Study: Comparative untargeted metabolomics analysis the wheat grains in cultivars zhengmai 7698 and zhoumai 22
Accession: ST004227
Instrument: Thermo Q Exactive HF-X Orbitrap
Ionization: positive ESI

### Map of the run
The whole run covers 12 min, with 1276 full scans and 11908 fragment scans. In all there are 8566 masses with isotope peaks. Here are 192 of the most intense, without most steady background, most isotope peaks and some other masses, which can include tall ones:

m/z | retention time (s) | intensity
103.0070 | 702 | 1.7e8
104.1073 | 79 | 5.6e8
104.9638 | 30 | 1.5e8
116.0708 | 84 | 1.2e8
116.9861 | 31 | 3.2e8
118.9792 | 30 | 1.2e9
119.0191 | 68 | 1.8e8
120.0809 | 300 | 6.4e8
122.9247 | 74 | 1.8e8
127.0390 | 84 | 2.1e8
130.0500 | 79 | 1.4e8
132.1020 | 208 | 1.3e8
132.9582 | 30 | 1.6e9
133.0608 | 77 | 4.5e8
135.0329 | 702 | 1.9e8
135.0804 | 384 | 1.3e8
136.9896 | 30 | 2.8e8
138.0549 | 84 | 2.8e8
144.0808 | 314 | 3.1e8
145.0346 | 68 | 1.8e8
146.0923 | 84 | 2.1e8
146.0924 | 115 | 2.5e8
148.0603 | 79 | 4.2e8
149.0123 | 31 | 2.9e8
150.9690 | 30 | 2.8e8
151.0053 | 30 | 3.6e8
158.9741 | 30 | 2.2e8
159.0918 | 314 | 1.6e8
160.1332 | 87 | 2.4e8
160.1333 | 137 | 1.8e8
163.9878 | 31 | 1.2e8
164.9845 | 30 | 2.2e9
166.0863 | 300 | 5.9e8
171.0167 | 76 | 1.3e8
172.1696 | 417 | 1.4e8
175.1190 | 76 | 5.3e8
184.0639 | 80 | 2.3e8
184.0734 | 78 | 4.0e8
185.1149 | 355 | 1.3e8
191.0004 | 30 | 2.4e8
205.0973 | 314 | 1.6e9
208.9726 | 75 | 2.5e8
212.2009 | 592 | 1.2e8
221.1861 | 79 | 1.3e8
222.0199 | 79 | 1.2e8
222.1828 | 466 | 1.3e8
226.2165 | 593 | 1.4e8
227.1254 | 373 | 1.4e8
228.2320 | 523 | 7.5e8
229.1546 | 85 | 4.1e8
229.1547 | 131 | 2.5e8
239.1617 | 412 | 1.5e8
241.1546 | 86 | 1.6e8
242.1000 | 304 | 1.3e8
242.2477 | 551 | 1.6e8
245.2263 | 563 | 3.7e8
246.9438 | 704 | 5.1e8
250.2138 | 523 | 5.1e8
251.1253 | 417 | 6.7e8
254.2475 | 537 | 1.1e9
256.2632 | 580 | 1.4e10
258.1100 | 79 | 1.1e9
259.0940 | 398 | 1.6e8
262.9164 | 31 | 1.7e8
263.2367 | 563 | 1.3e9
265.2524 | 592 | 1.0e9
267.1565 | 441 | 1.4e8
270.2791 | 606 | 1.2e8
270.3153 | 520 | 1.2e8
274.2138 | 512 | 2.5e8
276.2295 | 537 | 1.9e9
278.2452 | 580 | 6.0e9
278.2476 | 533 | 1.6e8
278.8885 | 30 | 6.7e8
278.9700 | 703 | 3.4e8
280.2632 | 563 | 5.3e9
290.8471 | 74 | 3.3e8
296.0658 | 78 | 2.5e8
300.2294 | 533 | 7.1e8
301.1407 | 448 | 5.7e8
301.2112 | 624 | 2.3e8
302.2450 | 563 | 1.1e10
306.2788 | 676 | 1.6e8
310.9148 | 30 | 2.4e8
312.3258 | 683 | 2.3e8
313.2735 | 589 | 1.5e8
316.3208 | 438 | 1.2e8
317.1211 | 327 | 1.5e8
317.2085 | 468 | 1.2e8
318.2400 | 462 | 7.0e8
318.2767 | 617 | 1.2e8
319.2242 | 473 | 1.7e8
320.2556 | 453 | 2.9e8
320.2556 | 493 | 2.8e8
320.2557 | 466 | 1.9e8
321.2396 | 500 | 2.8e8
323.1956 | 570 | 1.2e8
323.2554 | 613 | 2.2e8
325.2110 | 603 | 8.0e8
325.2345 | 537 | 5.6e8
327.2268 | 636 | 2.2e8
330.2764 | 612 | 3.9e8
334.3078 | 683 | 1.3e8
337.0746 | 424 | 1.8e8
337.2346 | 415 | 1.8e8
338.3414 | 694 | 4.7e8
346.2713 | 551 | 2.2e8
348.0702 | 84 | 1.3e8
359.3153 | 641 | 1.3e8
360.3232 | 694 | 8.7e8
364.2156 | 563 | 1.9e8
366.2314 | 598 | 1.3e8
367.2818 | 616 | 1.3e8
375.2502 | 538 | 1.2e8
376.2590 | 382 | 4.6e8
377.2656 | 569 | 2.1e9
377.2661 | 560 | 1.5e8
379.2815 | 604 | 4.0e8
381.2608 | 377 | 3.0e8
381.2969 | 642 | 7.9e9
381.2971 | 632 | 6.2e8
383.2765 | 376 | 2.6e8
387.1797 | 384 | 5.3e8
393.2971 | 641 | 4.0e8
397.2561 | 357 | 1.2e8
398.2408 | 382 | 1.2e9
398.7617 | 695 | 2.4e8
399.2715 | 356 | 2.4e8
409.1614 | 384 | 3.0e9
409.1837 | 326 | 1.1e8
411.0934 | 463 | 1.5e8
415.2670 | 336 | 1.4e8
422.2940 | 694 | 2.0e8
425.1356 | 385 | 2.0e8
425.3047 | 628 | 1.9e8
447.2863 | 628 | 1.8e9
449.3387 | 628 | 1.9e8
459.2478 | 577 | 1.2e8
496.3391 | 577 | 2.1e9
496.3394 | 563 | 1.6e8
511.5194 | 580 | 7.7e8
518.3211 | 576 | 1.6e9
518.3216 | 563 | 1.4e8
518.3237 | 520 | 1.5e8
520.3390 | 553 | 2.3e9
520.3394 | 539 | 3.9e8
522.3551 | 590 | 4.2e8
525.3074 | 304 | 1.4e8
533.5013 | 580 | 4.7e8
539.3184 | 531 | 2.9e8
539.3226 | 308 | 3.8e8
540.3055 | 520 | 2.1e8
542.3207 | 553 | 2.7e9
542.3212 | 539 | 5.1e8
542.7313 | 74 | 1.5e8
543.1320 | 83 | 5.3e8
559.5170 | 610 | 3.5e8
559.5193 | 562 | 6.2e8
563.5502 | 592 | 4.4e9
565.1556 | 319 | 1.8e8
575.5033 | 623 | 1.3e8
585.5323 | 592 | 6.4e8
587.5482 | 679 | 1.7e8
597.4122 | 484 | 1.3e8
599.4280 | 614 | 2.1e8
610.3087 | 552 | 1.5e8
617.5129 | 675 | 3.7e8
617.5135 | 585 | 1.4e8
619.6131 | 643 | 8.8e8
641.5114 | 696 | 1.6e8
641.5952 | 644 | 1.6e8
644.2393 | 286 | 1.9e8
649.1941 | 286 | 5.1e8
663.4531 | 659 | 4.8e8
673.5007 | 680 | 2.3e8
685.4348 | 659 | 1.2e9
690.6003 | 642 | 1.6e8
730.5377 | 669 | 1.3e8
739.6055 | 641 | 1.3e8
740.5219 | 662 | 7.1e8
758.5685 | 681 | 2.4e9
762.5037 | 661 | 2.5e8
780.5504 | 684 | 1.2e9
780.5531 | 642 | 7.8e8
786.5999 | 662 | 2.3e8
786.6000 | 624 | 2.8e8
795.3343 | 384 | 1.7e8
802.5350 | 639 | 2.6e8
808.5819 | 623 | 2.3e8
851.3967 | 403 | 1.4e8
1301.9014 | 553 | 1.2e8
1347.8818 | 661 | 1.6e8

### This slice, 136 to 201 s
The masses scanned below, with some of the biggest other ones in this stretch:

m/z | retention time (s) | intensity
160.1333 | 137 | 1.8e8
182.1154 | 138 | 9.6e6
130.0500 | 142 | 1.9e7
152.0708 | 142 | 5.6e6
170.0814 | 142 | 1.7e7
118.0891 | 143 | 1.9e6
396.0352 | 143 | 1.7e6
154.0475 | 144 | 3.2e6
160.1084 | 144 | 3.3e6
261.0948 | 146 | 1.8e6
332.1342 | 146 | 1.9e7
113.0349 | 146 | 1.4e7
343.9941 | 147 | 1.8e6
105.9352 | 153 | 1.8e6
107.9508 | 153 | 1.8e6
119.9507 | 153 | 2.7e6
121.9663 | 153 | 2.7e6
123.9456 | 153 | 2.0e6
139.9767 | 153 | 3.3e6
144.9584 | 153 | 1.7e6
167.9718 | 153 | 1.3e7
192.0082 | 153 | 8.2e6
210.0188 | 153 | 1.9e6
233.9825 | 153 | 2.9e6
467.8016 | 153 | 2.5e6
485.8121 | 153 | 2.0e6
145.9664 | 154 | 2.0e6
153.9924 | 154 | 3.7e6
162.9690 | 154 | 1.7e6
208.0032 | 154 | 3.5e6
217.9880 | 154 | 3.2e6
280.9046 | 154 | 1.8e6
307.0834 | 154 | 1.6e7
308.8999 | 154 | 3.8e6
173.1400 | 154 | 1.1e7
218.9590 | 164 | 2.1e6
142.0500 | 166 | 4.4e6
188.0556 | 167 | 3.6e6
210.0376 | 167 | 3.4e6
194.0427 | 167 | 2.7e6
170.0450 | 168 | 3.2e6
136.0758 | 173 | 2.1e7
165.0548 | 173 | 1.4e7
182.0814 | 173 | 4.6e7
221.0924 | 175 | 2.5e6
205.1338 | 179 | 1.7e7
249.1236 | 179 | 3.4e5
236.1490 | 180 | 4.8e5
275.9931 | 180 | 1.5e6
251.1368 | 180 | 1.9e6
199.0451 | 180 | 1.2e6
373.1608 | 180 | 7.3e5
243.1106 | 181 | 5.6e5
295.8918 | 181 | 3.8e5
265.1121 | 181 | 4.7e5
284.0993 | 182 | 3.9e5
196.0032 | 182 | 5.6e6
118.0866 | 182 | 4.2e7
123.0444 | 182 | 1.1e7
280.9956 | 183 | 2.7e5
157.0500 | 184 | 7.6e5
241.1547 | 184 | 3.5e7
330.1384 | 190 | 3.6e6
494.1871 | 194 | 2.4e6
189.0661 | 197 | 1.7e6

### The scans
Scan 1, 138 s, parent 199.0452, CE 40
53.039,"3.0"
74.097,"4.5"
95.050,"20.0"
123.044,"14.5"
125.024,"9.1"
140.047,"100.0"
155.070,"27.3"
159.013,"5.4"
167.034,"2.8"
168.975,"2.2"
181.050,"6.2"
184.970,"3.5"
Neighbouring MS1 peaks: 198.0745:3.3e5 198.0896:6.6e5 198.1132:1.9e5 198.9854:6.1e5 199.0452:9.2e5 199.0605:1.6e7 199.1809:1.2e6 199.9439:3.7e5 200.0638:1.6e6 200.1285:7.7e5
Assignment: Formula: undetermined. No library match. The spectrum may be mixed.

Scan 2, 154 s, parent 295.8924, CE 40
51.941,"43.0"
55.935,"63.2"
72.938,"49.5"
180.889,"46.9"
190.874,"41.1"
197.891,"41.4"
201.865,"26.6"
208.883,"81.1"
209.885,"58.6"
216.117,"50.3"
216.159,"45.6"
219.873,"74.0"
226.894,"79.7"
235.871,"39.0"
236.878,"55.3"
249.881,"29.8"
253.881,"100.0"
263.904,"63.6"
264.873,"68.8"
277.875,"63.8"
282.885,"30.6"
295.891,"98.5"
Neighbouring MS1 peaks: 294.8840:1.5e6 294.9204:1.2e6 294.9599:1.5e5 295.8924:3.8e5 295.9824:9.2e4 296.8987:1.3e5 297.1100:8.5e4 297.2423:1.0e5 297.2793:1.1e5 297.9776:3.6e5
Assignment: Likely inorganic or metal-containing ion.

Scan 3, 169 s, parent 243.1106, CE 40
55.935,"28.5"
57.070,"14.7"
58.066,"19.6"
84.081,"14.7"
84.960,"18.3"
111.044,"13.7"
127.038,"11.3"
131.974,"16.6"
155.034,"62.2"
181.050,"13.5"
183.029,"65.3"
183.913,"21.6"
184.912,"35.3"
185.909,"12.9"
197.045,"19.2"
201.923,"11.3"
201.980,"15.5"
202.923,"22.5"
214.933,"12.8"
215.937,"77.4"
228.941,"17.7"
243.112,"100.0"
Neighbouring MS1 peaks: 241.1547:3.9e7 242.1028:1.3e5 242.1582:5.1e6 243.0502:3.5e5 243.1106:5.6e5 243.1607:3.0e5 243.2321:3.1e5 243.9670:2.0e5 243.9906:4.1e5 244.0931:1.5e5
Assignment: The ion is C12H16N2NaO2+. Another ion of the same compound would help confirm this. The spectrum may be mixed.

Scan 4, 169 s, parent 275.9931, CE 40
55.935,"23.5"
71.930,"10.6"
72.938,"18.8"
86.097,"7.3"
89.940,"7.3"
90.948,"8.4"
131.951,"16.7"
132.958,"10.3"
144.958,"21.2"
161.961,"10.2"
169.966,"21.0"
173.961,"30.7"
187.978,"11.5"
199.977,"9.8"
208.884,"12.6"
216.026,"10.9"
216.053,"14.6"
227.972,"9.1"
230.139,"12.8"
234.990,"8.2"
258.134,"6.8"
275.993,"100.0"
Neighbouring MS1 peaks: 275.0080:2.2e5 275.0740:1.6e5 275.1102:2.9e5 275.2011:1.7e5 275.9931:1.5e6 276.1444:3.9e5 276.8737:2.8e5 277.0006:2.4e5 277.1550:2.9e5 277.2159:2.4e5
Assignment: Likely inorganic or metal-containing ion.

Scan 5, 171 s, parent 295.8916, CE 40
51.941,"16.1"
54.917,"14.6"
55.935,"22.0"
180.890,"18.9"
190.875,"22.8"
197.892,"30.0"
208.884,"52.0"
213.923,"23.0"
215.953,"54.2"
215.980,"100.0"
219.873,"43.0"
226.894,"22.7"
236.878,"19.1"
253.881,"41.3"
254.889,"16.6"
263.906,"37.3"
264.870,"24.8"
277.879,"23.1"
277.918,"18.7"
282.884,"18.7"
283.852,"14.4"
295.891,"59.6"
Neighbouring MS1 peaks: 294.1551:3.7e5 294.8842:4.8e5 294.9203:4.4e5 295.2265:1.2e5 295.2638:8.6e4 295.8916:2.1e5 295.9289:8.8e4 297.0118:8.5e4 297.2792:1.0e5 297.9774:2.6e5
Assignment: Likely inorganic or metal-containing ion. The spectrum may be mixed.

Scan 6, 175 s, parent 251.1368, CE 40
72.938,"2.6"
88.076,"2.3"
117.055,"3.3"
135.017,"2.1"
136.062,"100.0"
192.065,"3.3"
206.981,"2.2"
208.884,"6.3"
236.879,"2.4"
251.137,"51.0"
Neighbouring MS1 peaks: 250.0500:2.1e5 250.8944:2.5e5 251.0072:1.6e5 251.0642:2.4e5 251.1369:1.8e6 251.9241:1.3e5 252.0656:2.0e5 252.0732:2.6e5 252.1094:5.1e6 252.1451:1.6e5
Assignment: The ion is C11H20N2NaO3+. Another ion of the same compound would help confirm this.

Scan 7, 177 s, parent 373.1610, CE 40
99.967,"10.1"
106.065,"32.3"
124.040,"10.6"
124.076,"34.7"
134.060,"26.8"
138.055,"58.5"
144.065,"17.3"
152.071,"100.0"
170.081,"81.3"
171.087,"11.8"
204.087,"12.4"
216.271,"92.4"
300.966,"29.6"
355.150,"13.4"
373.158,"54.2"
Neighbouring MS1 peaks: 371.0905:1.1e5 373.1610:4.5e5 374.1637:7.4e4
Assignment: Losses from the precursor: C8H13NO5 to 170.081. Low-mass fragments fit 152.071 C8H10NO2+, 124.076 C7H10NO+, 124.040 C6H6NO2+, 106.065 C7H8N+. Formula: undetermined. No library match.

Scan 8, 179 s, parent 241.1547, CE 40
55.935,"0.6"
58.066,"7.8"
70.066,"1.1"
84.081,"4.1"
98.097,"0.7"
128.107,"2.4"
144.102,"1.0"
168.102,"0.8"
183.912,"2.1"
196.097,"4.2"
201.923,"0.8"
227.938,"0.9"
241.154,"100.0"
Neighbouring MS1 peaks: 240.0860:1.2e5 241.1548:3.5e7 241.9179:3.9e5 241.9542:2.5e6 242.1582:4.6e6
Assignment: The ion is C12H21N2O3+. Likely class: Carboxylic acids and derivatives.
Fragment ions: 241.154 C12H21N2O3+ precursor; 196.097 C10H14NO3+ (loss of C2H7N); 168.102 C9H14NO2+ (loss of C3H7NO); 144.102 C7H14NO2+ (loss of C5H7NO); 128.107 C7H14NO+ (loss of C5H7NO2); 98.097 C6H12N+ (loss of C6H9NO3); 84.081 C5H10N+ (loss of C7H11NO3); 70.066 C4H8N+ (loss of C8H13NO3); 58.066 C3H8N+ (loss of C9H13NO3)

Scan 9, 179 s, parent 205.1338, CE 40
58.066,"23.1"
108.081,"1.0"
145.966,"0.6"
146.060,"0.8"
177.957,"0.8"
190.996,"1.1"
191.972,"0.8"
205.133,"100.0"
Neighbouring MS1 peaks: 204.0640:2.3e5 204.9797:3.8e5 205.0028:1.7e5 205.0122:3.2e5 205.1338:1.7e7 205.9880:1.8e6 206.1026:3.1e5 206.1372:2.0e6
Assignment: Ion C12H17N2O+, likely [M+H]+ of C12H16N2O; structure open.
Structure candidates for C12H16N2O [M+H]+, most likely first: N-Methylcytisine, CN1CC2CC(C1)c1cccc(=O)n1C2 (0.49); other (0.51)
Fragment ions: 205.133 C12H17N2O+ precursor; 108.081 C7H10N+ (loss of C5H7NO); 58.066 C3H8N+ (loss of C9H9NO)

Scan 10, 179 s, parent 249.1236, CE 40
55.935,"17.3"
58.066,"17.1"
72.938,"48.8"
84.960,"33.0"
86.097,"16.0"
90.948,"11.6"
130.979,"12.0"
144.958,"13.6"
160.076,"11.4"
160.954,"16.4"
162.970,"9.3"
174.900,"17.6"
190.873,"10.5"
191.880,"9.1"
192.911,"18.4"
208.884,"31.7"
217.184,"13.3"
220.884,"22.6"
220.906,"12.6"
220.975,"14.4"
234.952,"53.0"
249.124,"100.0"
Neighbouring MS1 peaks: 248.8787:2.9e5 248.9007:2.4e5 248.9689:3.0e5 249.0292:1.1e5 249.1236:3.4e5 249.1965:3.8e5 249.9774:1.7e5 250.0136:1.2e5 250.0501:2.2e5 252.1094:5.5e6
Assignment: Likely inorganic or metal-containing ion. The spectrum may be mixed.

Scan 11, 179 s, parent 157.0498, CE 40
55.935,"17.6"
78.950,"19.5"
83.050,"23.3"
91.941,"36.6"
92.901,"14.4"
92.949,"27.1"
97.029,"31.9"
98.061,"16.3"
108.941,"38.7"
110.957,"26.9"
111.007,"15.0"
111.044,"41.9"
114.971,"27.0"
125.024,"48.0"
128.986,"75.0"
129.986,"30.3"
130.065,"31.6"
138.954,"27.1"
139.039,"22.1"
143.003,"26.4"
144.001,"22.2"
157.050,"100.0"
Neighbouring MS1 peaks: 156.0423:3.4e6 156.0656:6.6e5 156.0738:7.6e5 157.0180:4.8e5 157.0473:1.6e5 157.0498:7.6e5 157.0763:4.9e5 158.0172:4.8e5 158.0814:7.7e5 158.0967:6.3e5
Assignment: Ion formula probably C7H9O4+. A better scan would help confirm this. The spectrum may be mixed.

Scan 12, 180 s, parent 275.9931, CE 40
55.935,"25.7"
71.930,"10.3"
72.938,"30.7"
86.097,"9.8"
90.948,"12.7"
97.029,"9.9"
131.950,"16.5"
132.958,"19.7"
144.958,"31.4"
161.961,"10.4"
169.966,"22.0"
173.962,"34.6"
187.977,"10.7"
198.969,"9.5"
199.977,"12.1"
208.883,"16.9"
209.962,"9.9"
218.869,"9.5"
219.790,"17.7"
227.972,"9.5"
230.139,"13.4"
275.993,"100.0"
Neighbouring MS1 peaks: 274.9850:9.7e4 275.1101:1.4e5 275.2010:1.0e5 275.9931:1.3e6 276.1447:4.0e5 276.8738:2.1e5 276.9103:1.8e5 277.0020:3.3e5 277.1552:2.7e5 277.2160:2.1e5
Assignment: Likely inorganic or metal-containing ion.

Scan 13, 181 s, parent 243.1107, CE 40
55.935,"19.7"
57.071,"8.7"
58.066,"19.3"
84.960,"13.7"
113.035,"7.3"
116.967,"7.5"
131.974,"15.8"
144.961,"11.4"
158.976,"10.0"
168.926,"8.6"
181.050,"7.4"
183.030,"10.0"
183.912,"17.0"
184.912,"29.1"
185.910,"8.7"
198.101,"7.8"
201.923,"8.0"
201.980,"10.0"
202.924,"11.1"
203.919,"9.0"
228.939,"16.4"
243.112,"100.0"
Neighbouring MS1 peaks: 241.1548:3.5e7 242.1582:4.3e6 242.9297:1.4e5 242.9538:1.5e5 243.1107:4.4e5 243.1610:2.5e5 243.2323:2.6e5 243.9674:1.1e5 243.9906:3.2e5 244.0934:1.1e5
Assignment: The ion is C12H16N2NaO2+. Another ion of the same compound would help confirm this. The spectrum may be mixed.

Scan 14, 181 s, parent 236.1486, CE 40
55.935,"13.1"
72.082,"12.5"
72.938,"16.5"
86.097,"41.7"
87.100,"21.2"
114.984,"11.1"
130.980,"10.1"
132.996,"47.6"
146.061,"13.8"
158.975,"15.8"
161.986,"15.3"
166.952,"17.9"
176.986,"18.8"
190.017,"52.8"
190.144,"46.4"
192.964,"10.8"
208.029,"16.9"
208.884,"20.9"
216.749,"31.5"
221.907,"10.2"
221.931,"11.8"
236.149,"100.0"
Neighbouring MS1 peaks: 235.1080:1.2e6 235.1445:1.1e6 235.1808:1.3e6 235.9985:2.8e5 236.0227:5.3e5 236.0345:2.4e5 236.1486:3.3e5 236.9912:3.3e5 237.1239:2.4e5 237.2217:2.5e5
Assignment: Losses from the precursor: CH2O2 to 190.144. Low-mass fragments fit 86.097 C5H12N+, 72.082 C4H10N+. Formula: undetermined. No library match. The spectrum may be mixed.

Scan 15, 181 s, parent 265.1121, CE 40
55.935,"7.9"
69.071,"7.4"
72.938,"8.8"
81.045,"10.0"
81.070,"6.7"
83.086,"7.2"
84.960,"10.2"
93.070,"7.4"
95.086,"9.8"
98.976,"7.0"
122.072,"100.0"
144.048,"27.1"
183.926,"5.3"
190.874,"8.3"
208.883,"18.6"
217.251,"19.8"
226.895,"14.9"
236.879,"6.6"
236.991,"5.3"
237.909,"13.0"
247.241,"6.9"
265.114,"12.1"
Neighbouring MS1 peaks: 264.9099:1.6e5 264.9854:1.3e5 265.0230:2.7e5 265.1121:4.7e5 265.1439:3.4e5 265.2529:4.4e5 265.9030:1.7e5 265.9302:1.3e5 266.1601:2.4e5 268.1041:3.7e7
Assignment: The ion is C12H17N4OS+.
Fragment ions: 265.114 C12H17N4OS+ precursor; 144.048 C6H10NOS+ (loss of C6H7N3); 122.072 C6H8N3+ (loss of C6H9NOS); 95.086 C7H11+ (loss of C5H6N4OS); 93.070 C7H9+ (loss of C5H8N4OS); 83.086 C6H11+ (loss of C6H6N4OS); 81.070 C6H9+ (loss of C6H8N4OS); 81.045 C4H5N2+ (loss of C8H12N2OS); 69.071 C5H9+ (loss of C7H8N4OS)

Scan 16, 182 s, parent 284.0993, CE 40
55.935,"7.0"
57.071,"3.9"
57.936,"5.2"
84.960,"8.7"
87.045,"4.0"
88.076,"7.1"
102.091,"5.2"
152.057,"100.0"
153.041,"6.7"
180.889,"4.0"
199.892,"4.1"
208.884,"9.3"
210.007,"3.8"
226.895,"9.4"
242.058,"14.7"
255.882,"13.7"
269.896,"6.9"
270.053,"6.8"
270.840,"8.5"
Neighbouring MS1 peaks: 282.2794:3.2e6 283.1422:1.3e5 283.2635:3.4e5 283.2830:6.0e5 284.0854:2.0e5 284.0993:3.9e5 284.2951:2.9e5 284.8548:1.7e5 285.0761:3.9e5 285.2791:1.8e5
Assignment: Ion C10H14N5O5+, likely [M+H]+ of C10H13N5O5; structure open. A better scan would help confirm this. The spectrum may be mixed.
Fragment ions: 153.041 C5H5N4O2+ (loss of C5H9NO3); 152.057 C5H6N5O+ (loss of C5H8O4); 88.076 C4H10NO+ (loss of C6H4N4O4); 87.045 C4H7O2+ (loss of C6H7N5O3)

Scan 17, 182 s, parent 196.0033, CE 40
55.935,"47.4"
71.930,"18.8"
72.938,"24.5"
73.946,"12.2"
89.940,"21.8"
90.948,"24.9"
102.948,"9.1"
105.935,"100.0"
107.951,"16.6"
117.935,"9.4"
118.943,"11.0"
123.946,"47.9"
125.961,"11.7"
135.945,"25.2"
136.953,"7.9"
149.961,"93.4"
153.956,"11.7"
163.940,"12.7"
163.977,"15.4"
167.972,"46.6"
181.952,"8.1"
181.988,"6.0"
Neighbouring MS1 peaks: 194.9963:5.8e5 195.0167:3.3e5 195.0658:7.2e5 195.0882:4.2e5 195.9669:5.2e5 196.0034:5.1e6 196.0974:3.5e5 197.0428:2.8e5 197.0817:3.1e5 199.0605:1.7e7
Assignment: Likely inorganic or metal-containing ion.

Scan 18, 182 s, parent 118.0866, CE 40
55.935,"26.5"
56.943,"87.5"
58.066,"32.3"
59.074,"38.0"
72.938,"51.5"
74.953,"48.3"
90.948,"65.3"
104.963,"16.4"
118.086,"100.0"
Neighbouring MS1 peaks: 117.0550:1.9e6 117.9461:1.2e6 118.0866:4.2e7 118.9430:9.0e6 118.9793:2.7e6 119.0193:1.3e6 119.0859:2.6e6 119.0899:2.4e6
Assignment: Likely inorganic or metal-containing ion.

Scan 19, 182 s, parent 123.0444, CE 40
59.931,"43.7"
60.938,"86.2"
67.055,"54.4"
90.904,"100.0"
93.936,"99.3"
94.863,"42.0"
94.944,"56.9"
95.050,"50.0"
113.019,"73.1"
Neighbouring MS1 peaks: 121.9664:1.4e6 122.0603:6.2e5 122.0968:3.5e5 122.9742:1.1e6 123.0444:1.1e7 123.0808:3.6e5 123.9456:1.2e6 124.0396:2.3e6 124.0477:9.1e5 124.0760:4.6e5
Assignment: The ion is C7H7O2+. May be an in-source fragment. Some main peaks are unassigned, so the spectrum may be mixed.

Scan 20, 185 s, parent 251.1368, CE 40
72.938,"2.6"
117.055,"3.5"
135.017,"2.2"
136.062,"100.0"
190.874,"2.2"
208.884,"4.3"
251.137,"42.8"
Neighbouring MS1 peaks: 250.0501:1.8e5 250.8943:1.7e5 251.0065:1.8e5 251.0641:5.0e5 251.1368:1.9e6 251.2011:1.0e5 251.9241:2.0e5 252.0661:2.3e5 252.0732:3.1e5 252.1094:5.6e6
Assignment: The ion is C11H20N2NaO3+. Another ion of the same compound would help confirm this.

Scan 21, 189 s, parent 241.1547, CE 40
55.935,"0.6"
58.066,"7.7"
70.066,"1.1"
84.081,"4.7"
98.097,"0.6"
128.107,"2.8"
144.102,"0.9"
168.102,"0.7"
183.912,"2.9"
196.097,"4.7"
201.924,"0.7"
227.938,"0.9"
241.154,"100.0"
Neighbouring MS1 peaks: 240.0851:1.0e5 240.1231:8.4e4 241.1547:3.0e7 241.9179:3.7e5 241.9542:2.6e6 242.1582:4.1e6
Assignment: The ion is C12H21N2O3+. Likely class: Carboxylic acids and derivatives.
Fragment ions: 241.154 C12H21N2O3+ precursor; 196.097 C10H14NO3+ (loss of C2H7N); 168.102 C9H14NO2+ (loss of C3H7NO); 144.102 C7H14NO2+ (loss of C5H7NO); 128.107 C7H14NO+ (loss of C5H7NO2); 98.097 C6H12N+ (loss of C6H9NO3); 84.081 C5H10N+ (loss of C7H11NO3); 70.066 C4H8N+ (loss of C8H13NO3); 58.066 C3H8N+ (loss of C9H13NO3)

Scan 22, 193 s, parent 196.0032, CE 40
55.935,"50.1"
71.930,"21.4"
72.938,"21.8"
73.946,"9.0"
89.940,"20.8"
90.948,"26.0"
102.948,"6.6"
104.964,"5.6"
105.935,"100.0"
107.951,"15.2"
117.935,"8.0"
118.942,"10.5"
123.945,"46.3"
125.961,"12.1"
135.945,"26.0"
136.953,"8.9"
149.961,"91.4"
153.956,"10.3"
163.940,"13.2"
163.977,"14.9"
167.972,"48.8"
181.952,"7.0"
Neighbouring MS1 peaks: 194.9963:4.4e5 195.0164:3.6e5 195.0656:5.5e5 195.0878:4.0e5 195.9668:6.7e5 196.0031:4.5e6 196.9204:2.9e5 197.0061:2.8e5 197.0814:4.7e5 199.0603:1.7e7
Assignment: Likely inorganic or metal-containing ion.

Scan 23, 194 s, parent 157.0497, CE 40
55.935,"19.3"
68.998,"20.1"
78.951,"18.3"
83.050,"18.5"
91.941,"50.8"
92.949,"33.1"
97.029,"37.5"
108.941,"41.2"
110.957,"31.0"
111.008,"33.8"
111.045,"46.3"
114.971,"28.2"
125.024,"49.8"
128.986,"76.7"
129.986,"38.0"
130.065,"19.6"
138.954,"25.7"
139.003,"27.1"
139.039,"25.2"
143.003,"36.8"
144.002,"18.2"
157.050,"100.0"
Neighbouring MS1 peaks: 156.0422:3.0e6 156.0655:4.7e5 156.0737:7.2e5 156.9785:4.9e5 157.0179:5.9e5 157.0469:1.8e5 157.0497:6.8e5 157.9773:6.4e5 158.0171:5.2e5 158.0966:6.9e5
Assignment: Ion formula probably C7H9O4+. A better scan would help confirm this. The spectrum may be mixed.

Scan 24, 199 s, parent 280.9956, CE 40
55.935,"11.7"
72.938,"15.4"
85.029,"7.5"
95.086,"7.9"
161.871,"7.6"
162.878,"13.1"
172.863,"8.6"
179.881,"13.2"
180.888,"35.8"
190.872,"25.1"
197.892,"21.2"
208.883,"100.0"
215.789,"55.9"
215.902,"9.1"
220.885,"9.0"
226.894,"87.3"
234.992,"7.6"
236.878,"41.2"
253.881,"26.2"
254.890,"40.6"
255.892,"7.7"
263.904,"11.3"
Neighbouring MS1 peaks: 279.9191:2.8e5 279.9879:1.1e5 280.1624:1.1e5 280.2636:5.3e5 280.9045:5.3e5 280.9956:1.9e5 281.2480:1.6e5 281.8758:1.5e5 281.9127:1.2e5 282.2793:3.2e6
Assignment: Likely inorganic or metal-containing ion. The spectrum may be mixed.

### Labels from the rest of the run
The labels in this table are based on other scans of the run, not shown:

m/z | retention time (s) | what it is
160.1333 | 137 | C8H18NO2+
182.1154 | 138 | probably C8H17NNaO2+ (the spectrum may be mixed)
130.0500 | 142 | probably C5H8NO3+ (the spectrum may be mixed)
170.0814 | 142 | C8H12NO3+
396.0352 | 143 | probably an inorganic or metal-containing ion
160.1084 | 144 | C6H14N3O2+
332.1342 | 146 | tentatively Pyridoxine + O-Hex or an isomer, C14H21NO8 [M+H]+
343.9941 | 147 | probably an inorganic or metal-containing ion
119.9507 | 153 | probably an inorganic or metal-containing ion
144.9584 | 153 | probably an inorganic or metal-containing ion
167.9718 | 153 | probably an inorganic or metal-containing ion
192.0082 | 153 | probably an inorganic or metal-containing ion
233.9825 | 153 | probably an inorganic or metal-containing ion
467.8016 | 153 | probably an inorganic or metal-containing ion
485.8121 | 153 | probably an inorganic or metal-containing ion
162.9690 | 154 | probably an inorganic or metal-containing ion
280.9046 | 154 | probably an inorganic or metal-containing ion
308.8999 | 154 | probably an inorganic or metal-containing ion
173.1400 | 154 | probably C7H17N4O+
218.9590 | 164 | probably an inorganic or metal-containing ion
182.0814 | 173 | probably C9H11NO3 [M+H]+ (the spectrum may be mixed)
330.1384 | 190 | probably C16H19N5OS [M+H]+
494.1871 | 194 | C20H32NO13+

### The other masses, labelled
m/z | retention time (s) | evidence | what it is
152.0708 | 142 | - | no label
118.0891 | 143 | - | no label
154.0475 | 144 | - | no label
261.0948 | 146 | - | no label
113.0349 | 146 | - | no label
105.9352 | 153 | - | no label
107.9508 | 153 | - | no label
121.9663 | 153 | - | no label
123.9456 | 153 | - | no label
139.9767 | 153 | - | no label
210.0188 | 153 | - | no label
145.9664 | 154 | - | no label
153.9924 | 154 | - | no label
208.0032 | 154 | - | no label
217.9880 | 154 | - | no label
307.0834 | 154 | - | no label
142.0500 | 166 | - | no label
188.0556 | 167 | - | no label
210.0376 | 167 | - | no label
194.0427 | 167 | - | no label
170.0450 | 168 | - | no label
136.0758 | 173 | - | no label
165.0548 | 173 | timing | probably [M+H-NH3]+ of the molecule that gives 182.0814 (C9H11NO3)
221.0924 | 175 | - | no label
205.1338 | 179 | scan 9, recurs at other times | probably C12H16N2O [M+H]+ (perhaps background, or a peak's tail)
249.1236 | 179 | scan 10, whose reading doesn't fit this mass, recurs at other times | no label (perhaps background, or a peak's tail)
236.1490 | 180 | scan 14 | no label
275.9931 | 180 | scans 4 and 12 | probably an inorganic or metal-containing ion
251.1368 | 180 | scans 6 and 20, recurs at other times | probably C11H20N2NaO3+ (perhaps background, or a peak's tail)
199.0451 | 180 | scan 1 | no label
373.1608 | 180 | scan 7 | no label
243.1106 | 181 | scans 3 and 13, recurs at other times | probably C12H16N2NaO2+ (the spectrum may be mixed) (perhaps background, or a peak's tail)
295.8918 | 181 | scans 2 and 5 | probably an inorganic or metal-containing ion
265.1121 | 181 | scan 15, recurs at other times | C12H17N4OS+ (perhaps background, or a peak's tail)
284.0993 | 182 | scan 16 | probably C10H13N5O5 [M+H]+ (the spectrum may be mixed)
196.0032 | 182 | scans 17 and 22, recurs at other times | probably an inorganic or metal-containing ion (perhaps background, or a peak's tail)
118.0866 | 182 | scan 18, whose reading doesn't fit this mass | no label
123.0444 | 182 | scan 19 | probably C7H7O2+ (the spectrum may be mixed)
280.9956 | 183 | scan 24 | probably an inorganic or metal-containing ion
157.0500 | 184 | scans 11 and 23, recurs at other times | tentatively C7H9O4+ (the spectrum may be mixed) (perhaps background, or a peak's tail)
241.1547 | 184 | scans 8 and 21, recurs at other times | C12H21N2O3+ (perhaps background, or a peak's tail)
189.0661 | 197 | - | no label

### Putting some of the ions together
- At 173 s, 2 masses probably come from one molecule, C9H11NO3: 182.0814 [M+H]+ and 165.0548 [M+H-NH3]+.